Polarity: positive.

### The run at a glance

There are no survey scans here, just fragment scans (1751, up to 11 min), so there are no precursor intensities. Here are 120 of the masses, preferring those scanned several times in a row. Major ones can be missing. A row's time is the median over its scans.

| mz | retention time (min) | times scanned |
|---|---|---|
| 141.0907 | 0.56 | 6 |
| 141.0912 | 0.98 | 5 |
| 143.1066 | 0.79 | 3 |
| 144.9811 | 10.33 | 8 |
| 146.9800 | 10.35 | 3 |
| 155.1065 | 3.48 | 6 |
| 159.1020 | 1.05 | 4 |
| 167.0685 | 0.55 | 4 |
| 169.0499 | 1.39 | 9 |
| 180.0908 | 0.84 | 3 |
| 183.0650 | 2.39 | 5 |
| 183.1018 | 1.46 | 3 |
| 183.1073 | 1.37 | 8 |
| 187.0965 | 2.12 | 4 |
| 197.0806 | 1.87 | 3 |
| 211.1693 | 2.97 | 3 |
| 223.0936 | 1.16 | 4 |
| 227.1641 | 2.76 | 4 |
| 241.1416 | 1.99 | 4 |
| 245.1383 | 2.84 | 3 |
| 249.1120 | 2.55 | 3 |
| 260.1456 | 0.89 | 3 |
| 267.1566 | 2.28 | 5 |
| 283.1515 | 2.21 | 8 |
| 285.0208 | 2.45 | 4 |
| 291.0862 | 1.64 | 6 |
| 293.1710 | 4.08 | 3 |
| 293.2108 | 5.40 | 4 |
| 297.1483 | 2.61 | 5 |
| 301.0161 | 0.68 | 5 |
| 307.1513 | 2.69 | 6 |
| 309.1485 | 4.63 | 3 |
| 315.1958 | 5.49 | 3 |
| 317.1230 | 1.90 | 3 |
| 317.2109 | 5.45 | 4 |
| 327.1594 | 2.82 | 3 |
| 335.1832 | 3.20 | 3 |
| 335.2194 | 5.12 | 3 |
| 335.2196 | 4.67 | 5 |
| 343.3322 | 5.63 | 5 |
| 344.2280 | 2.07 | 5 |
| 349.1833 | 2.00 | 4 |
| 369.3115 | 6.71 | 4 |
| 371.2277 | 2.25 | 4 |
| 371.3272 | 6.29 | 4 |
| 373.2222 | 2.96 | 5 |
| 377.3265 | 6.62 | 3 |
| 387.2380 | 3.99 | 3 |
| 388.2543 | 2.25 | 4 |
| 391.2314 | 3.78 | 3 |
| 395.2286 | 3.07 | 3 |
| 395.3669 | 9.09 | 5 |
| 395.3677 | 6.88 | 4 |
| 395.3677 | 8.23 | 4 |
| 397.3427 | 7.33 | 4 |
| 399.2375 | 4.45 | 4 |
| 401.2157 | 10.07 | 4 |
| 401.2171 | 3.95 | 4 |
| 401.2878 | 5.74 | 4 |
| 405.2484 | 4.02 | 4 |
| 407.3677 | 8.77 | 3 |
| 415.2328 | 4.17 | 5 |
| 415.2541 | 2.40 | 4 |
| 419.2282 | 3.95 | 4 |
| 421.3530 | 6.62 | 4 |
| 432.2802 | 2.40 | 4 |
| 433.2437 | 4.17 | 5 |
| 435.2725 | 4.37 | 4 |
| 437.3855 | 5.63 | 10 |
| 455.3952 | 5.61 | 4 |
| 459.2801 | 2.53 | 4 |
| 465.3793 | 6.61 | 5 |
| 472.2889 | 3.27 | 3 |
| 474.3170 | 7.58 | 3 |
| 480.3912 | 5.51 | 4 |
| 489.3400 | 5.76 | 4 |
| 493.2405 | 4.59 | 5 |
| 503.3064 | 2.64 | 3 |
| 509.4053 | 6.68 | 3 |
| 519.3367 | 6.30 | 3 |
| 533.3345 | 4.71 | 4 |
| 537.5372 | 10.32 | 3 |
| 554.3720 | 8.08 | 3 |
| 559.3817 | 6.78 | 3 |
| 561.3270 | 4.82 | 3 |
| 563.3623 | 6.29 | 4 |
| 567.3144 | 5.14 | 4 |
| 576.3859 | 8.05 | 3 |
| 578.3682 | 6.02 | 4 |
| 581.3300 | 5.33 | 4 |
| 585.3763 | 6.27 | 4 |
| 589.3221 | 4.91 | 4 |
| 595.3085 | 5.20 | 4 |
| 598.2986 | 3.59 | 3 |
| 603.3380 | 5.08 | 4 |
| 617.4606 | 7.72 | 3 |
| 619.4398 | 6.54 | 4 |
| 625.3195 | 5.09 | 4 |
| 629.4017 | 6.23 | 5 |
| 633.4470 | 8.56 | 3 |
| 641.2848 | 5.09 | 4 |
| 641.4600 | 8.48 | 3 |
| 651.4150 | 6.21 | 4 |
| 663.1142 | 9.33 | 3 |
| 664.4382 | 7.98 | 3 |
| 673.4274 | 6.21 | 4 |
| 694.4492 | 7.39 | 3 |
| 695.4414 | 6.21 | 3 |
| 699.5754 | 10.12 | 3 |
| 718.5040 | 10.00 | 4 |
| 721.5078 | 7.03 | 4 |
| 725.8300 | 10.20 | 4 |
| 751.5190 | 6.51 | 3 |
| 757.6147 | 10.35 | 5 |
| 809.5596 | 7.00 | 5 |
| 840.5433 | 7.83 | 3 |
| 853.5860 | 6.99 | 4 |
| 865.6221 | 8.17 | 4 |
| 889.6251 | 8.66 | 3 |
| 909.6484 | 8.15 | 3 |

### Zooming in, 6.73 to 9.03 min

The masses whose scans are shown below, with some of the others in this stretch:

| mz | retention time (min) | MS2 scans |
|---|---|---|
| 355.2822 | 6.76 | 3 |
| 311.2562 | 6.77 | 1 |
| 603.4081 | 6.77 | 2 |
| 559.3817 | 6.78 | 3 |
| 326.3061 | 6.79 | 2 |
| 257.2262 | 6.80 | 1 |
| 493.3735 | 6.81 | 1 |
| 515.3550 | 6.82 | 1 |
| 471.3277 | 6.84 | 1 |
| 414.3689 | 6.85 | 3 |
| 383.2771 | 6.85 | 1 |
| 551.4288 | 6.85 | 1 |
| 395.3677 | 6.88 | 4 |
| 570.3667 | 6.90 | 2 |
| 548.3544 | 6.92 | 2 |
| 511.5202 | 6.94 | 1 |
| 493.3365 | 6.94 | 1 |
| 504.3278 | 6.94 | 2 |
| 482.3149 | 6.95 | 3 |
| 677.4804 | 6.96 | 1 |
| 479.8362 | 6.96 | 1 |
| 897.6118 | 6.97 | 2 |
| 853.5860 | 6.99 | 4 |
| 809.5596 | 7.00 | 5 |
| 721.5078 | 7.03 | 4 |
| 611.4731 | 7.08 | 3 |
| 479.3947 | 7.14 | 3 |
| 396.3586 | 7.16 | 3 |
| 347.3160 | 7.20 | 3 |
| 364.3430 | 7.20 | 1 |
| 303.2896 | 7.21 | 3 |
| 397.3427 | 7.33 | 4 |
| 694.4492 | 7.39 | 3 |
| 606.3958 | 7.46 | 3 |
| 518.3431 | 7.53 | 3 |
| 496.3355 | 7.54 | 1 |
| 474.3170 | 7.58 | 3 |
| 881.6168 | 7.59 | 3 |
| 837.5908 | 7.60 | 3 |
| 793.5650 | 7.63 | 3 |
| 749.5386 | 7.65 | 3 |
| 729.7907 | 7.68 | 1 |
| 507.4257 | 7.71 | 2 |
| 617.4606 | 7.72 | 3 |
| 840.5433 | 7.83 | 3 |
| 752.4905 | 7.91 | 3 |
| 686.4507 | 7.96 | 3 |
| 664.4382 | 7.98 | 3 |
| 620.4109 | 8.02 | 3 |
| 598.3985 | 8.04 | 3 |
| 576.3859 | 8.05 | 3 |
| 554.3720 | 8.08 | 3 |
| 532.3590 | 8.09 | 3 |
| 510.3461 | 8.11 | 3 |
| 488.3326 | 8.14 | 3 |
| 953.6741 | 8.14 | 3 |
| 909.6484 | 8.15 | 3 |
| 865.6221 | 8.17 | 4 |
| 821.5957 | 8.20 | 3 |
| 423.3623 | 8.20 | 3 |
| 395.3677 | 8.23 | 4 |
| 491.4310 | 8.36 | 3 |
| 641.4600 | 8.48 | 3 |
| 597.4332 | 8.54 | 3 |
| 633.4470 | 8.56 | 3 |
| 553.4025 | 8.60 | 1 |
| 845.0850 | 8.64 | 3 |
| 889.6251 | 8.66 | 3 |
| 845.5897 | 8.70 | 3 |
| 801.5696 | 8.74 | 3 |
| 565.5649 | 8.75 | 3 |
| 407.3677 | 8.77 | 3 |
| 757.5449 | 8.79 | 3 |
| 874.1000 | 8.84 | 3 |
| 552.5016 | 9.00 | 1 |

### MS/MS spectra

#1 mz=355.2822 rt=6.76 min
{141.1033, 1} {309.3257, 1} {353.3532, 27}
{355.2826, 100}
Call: Tentative composition C21H39O4+. This scan alone may not settle the call.

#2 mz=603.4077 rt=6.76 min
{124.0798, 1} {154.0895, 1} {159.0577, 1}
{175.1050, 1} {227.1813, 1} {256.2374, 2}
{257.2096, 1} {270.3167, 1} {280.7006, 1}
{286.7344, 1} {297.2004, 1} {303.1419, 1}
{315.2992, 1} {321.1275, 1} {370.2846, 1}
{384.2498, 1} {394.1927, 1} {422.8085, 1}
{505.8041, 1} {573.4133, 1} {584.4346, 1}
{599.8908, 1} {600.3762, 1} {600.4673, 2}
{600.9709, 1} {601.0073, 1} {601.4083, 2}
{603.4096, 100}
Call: Tentative composition C30H60NaO10+. This ion alone may not settle the call.

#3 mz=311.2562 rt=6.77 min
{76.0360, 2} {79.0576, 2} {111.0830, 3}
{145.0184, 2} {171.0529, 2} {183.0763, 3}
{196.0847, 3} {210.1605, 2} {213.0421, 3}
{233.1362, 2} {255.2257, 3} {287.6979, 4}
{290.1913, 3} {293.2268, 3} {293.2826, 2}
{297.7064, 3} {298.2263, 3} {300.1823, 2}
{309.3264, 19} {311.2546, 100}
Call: Ion formula C17H36NaO3+; adduct and structure open. This ion alone may not settle the call.

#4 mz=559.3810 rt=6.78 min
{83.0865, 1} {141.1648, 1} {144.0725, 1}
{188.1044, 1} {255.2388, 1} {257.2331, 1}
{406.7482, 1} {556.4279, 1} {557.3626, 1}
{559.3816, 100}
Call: Tentative composition C28H56NaO9+. This scan alone may not settle the call.

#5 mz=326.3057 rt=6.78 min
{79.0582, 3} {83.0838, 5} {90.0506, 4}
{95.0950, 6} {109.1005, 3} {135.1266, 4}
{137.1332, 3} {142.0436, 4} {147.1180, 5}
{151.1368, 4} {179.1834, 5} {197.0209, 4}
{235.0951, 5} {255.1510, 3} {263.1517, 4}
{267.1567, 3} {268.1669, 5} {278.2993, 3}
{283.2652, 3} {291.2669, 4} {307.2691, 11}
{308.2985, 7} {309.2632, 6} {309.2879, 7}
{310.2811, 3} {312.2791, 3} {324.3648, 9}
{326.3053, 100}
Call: Tentative composition C20H40NO2+.

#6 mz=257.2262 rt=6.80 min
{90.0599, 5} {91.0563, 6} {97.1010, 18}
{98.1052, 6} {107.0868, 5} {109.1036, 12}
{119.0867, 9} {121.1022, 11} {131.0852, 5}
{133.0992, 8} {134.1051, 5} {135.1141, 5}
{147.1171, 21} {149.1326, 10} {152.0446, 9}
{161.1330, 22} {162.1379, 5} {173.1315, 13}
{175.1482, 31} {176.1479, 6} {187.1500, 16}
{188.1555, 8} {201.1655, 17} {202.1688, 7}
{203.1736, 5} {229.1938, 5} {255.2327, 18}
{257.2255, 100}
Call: Ion formula C19H29+; adduct and structure open. This scan alone may not settle the call.

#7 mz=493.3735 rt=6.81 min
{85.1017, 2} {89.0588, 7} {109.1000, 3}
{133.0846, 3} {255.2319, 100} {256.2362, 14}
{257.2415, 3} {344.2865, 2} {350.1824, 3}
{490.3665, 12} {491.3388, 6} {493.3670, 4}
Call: Tentative composition C26H53O8+. This scan alone may not settle the call. Confidence 0.78.
Fragment ions:
- m/z 89.0588 C4H9O2+
- m/z 255.2319 C16H31O2+
- m/z 493.3670 precursor
Possible structures for C26H52O8 [M+H]+ (probability):
- CCCCCCCCCCCCCC(=O)OCCOCCOCCOCCOCCOCCO 15%
- something else 85%

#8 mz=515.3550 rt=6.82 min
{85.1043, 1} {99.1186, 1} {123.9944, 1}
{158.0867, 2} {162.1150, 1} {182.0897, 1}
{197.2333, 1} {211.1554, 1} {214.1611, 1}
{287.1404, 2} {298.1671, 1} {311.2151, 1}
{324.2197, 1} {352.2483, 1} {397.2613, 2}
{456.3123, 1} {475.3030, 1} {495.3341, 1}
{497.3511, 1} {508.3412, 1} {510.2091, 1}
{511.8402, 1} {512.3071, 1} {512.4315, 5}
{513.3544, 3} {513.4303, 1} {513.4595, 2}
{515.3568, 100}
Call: Tentative composition C26H52NaO8+. This scan alone may not settle the call.

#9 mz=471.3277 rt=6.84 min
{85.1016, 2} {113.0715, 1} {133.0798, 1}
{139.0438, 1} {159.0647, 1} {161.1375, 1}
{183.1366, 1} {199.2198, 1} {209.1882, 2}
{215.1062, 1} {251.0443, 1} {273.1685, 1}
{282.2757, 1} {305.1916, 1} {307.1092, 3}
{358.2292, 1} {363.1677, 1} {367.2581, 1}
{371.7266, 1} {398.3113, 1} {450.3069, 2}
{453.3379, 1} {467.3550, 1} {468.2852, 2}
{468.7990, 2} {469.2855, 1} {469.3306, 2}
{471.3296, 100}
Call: Tentative composition C24H48NaO7+. This ion alone may not settle the call.

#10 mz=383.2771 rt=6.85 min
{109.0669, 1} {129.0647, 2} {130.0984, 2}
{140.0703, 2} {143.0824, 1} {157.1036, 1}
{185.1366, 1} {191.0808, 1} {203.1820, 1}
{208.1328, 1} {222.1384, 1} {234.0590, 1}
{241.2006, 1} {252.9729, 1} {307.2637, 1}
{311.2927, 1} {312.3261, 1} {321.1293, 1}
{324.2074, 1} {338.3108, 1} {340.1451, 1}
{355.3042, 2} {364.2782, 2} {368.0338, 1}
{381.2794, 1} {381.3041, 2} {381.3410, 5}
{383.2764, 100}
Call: By mass alone: 140.0703 C7H10NO2+. No formula scored well. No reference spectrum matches.

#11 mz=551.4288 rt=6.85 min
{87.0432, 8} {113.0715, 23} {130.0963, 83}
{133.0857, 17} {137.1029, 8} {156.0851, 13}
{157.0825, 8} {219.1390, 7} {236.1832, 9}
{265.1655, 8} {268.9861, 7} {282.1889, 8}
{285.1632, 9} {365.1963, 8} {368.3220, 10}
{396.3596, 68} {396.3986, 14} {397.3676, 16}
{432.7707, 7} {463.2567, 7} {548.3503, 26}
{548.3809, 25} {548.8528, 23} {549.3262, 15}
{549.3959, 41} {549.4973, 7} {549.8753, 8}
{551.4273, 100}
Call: By mass alone: 133.0857 C6H13O3+, 87.0432 C4H7O2+. Possible markers: 133.0857 (polyethylene glycol unit). No formula scored well. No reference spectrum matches.

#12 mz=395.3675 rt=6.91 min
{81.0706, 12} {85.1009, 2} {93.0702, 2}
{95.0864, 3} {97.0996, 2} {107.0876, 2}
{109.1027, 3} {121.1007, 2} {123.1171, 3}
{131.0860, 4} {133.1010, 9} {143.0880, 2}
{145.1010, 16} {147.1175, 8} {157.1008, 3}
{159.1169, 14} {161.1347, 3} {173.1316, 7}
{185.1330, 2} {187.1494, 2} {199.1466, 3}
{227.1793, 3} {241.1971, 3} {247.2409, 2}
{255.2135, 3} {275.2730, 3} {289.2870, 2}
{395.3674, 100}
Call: Tentative composition C29H47+. Confidence 0.88. Likely class: Steroids and steroid derivatives.
Fragment ions:
- m/z 81.0706 C6H9+
- m/z 85.1009 C6H13+
- m/z 93.0702 C7H9+
- m/z 121.1007 C9H13+
- m/z 123.1171 C9H15+
- m/z 131.0860 C10H11+
- m/z 133.1010 C10H13+
- m/z 145.1010 C11H13+
- m/z 147.1175 C11H15+
- m/z 157.1008 C12H13+
- m/z 159.1169 C12H15+
- m/z 173.1316 C13H17+
- m/z 185.1330 C14H17+
- m/z 227.1793 C17H23+ (C12H24 lost)
- m/z 247.2409 C18H31+ (C11H16 lost)
- m/z 275.2730 C20H35+ (C9H12 lost)
- m/z 395.3674 precursor
Possible structures (probability):
- Ikshusterol, CCC(CCC(C)C1CCC2C3C(O)C=C4CC(O)CCC4(C)C3CCC12C)C(C)C as [M+H-2H2O]+ 19%
- Stigmast-4-ene-3,6-diol, CCC(CCC(C)C1CCC2C3CC(O)C4=CC(O)CCC4(C)C3CCC12C)C(C)C as [M+H-2H2O]+ 4%
- CCC(CCC(C)C1CCC2C3C=CC4=CC=CCC4(C)C3CCC12C)C(C)C as [M+H]+ 4%
- something else 73%

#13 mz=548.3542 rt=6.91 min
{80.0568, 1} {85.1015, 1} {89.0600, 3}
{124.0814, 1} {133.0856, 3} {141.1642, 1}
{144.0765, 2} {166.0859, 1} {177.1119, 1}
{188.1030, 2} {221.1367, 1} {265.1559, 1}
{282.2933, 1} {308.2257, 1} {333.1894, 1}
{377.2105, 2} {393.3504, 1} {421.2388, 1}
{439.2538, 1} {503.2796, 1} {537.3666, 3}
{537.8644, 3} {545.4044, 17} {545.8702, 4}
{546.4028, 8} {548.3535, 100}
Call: By mass alone: 144.0765 C5H10N3O2+, 133.0856 C6H13O3+, 89.0600 C4H9O2+. Possible markers: 133.0856 (polyethylene glycol unit), 89.0600 (polyethylene glycol unit). No formula scored well. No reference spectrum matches.

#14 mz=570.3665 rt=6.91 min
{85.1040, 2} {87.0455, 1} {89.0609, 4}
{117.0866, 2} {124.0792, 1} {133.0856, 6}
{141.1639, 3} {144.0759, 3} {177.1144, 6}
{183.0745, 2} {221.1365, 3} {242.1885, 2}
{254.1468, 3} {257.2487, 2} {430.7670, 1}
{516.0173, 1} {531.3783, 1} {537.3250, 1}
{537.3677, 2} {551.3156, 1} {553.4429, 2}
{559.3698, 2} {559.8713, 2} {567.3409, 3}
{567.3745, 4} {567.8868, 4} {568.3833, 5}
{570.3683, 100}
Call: By mass alone: 144.0759 C5H10N3O2+, 141.1639 C10H21+, 133.0856 C6H13O3+. Possible markers: 133.0856 (polyethylene glycol unit). No formula scored well. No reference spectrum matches.

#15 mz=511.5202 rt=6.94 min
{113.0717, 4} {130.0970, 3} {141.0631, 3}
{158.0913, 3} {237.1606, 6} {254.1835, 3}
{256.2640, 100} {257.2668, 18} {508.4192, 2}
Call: The ion at 256.2640 would be the monomer if this is a proton-bound dimer. Tentative formulas, best first: C32H67N2O2+, score 0.16. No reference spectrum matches.

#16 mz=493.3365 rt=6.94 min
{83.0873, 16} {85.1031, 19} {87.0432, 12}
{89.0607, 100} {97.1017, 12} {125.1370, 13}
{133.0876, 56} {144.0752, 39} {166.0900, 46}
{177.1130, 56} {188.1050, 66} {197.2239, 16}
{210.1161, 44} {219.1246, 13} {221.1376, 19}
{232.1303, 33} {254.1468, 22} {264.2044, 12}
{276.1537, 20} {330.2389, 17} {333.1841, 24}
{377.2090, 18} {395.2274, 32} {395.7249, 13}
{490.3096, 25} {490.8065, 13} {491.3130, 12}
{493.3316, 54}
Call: By mass alone: 97.1017 C7H13+, 87.0432 C4H7O2+. No formula scored well. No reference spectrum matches.

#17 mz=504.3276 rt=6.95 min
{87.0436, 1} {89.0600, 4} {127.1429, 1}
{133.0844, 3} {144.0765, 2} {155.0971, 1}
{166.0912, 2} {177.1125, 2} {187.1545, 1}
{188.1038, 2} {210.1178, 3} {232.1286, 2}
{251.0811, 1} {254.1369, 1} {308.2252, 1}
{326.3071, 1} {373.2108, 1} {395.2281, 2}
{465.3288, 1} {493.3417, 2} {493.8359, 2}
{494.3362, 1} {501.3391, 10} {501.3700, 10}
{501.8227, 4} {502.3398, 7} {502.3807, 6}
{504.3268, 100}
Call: By mass alone: 144.0765 C5H10N3O2+, 89.0600 C4H9O2+, 87.0436 C4H7O2+. Possible markers: 89.0600 (polyethylene glycol unit). No formula scored well. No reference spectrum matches.

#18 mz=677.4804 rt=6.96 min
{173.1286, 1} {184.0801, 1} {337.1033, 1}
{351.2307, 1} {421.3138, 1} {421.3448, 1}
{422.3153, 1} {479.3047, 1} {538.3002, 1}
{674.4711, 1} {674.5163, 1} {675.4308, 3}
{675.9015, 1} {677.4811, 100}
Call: Tentative composition C34H70NaO11+. This ion alone may not settle the call.

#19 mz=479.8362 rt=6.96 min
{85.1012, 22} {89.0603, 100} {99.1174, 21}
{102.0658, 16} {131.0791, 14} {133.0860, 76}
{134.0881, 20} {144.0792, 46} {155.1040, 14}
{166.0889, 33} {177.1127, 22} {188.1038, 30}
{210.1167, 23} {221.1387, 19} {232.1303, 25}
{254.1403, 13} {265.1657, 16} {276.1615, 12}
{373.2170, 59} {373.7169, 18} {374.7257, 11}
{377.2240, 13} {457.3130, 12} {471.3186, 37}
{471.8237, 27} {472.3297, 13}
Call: By mass alone: 133.0860 C6H13O3+, 102.0658 C3H8N3O+, 99.1174 C7H15+, 89.0603 C4H9O2+, 85.1012 C6H13+. Possible markers: 133.0860 (polyethylene glycol unit), 89.0603 (polyethylene glycol unit). No formula scored well. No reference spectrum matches.

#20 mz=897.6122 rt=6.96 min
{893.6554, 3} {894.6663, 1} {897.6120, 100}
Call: Tentative composition C44H90NaO16+. This ion alone may not settle the call.

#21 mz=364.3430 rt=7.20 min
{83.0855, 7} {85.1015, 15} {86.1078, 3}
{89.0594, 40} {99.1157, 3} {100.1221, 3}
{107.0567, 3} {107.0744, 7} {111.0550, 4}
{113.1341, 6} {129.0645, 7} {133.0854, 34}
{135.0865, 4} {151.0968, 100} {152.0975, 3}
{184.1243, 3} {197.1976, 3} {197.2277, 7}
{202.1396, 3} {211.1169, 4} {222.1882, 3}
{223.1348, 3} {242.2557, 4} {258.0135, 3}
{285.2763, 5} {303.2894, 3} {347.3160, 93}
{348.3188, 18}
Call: Likely formula C20H42O4 ([M+NH4]+, ion C20H46NO4+). Confidence 0.94. Likely class: Organooxygen compounds.
Fragment ions:
- m/z 83.0855 C6H11+
- m/z 85.1015 C6H13+
- m/z 151.0968 C6H15O4+
- m/z 347.3160 C20H43O4+ (NH3 lost)
Possible structures for C20H42O4 [M+NH4]+ (probability):
- 2-[2-(2-tetradecoxyethoxy)ethoxy]ethanol, CCCCCCCCCCCCCCOCCOCCOCCO 47%
- something else 53%

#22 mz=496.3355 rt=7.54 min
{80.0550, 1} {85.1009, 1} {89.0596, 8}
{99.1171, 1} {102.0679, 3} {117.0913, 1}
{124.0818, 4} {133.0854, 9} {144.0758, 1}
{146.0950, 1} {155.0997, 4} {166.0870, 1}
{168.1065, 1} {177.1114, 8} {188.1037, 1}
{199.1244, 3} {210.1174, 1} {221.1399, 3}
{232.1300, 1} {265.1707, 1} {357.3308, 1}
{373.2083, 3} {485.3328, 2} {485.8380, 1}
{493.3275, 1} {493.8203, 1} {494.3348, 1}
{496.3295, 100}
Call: By mass alone: 144.0758 C5H10N3O2+, 117.0913 C6H13O2+, 99.1171 C7H15+, 89.0596 C4H9O2+, 85.1009 C6H13+. Possible markers: 89.0596 (polyethylene glycol unit). No formula scored well. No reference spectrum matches.

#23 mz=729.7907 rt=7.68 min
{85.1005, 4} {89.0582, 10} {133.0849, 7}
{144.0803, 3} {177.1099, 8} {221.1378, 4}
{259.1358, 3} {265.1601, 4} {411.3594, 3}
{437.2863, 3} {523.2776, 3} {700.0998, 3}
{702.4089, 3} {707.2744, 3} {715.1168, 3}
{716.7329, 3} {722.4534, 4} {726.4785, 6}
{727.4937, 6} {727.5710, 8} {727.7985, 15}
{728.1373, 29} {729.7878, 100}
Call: By mass alone: 144.0803 C10H10N+, 85.1005 C6H13+. No formula scored well. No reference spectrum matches.

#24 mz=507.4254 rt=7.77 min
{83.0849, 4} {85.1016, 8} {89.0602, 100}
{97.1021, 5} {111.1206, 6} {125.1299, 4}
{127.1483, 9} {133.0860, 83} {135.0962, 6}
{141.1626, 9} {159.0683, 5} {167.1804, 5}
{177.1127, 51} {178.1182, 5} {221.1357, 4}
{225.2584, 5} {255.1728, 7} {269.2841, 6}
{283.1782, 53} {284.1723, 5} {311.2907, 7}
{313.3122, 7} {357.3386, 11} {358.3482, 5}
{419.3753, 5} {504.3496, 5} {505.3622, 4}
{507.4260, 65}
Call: Likely formula C28H58O7 ([M+H]+, ion C28H59O7+). Confidence 0.94. Likely class: Organooxygen compounds.
Fragment ions:
- m/z 85.1016 C6H13+
- m/z 127.1483 C9H19+
- m/z 141.1626 C10H21+
- m/z 269.2841 C18H37O+
Possible structures for C28H58O7 [M+H]+ (probability):
- CCCCCCCCCCCCCCCCOCCOCCOCCOCCOCCOCCO 38%
- something else 62%

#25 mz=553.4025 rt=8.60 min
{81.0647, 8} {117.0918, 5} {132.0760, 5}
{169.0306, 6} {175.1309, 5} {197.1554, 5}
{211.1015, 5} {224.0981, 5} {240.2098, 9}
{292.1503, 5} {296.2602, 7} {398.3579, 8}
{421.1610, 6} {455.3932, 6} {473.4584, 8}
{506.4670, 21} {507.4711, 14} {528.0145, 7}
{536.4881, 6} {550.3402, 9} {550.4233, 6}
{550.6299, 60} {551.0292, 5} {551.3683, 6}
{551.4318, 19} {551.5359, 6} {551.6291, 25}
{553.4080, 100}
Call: No formula scored well. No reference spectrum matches.

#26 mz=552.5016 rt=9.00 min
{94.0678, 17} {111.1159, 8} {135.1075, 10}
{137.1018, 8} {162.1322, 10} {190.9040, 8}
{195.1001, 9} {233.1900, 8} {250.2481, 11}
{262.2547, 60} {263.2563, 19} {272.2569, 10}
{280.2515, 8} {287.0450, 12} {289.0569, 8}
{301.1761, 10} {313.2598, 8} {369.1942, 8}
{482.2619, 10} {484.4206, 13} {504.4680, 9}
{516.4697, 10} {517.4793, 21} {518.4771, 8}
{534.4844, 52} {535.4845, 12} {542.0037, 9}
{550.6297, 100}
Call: By mass alone: 111.1159 C8H15+. No formula scored well. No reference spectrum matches.

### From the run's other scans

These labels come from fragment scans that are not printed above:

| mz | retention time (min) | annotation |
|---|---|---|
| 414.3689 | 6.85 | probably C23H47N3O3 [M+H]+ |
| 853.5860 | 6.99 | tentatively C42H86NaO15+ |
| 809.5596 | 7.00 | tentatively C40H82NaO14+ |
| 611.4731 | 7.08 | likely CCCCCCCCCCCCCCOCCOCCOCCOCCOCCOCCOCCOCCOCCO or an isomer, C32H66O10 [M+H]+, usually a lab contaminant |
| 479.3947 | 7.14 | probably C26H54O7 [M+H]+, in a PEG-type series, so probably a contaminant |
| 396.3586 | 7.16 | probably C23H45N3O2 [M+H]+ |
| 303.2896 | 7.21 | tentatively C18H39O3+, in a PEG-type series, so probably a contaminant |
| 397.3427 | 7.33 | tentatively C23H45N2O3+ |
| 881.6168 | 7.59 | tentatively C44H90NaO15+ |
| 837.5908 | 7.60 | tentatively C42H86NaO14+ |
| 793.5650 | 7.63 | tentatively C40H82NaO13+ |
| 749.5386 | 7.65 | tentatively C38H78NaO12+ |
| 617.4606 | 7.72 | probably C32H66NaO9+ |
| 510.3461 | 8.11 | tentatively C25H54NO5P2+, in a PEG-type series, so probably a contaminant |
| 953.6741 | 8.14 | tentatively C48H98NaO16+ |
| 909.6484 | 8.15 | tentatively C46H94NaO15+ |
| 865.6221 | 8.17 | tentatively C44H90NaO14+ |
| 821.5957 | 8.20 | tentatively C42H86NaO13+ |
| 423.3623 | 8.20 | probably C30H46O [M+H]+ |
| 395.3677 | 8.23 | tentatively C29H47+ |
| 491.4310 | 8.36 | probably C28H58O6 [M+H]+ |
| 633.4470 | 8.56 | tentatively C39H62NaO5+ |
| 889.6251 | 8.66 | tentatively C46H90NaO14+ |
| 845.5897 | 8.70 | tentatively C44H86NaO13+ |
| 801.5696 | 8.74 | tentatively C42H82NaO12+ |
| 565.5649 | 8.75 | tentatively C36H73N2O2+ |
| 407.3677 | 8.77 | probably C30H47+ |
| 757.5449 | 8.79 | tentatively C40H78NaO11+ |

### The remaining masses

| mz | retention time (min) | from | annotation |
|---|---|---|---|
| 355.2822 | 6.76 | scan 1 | tentatively C21H39O4+ |
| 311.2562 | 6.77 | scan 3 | probably C17H36NaO3+ |
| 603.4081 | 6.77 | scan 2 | tentatively C30H60NaO10+, in a PEG-type series, so probably a contaminant |
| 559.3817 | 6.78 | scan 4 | tentatively C28H56NaO9+, in a PEG-type series, so probably a contaminant |
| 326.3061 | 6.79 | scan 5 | tentatively C20H40NO2+ |
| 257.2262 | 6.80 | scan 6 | probably C19H29+ |
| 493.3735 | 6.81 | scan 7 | tentatively C26H53O8+ |
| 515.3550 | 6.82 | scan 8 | tentatively C26H52NaO8+, in a PEG-type series, so probably a contaminant |
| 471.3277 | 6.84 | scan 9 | tentatively C24H48NaO7+, in a PEG-type series, so probably a contaminant |
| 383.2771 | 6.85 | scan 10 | not assigned |
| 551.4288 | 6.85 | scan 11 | not assigned |
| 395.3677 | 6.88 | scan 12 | tentatively C29H47+ |
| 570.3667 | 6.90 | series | probably an ethoxylated polymer, one of a series 44.026 Da apart in neutral mass |
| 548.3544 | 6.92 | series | probably an ethoxylated polymer, one of a series 44.026 Da apart in neutral mass |
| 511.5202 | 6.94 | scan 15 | not assigned |
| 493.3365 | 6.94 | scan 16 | not assigned |
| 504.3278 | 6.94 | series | probably an ethoxylated polymer, one of a series 44.026 Da apart in neutral mass |
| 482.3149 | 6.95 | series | probably an ethoxylated polymer, one of a series 44.026 Da apart in neutral mass |
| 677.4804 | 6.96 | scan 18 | tentatively C34H70NaO11+ |
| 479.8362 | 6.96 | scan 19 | not assigned |
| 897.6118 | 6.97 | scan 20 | tentatively C44H90NaO16+ |
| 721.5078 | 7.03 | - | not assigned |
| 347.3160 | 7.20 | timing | probably [M+H]+ of the molecule that gives 364.3430 (C20H42O4) |
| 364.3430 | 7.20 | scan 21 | probably C20H42O4 [M+NH4]+ |
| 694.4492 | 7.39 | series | probably an ethoxylated polymer, one of a series 44.026 Da apart in neutral mass |
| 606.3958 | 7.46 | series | probably an ethoxylated polymer, one of a series 44.026 Da apart in neutral mass |
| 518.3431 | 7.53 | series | probably an ethoxylated polymer, one of a series 44.026 Da apart in neutral mass |
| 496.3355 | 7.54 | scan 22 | not assigned |
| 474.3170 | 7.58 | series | probably an ethoxylated polymer, one of a series 44.026 Da apart in neutral mass |
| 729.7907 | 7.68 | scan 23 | not assigned |
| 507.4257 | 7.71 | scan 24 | probably C28H58O7 [M+H]+, in a PEG-type series, so probably a contaminant |
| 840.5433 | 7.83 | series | probably an ethoxylated polymer, one of a series 44.026 Da apart in neutral mass |
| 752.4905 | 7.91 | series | probably an ethoxylated polymer, one of a series 44.026 Da apart in neutral mass |
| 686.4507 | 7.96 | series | probably an ethoxylated polymer, one of a series 44.026 Da apart in neutral mass |
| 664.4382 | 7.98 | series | probably an ethoxylated polymer, one of a series 44.026 Da apart in neutral mass |
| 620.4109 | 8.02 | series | probably an ethoxylated polymer, one of a series 44.026 Da apart in neutral mass |
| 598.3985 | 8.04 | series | probably an ethoxylated polymer, one of a series 44.026 Da apart in neutral mass |
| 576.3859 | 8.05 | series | probably an ethoxylated polymer, one of a series 44.026 Da apart in neutral mass |
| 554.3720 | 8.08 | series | probably an ethoxylated polymer, one of a series 44.026 Da apart in neutral mass |
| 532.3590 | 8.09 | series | probably an ethoxylated polymer, one of a series 44.026 Da apart in neutral mass |
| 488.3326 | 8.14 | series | probably an ethoxylated polymer, one of a series 44.026 Da apart in neutral mass |
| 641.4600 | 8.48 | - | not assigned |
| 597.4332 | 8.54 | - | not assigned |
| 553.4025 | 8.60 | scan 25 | not assigned |
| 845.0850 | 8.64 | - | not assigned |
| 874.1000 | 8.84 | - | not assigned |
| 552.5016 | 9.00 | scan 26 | not assigned |

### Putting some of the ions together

- At 7.20 min, 2 masses probably come from one molecule, C20H42O4: 364.3430 [M+NH4]+ and 347.3160 [M+H]+.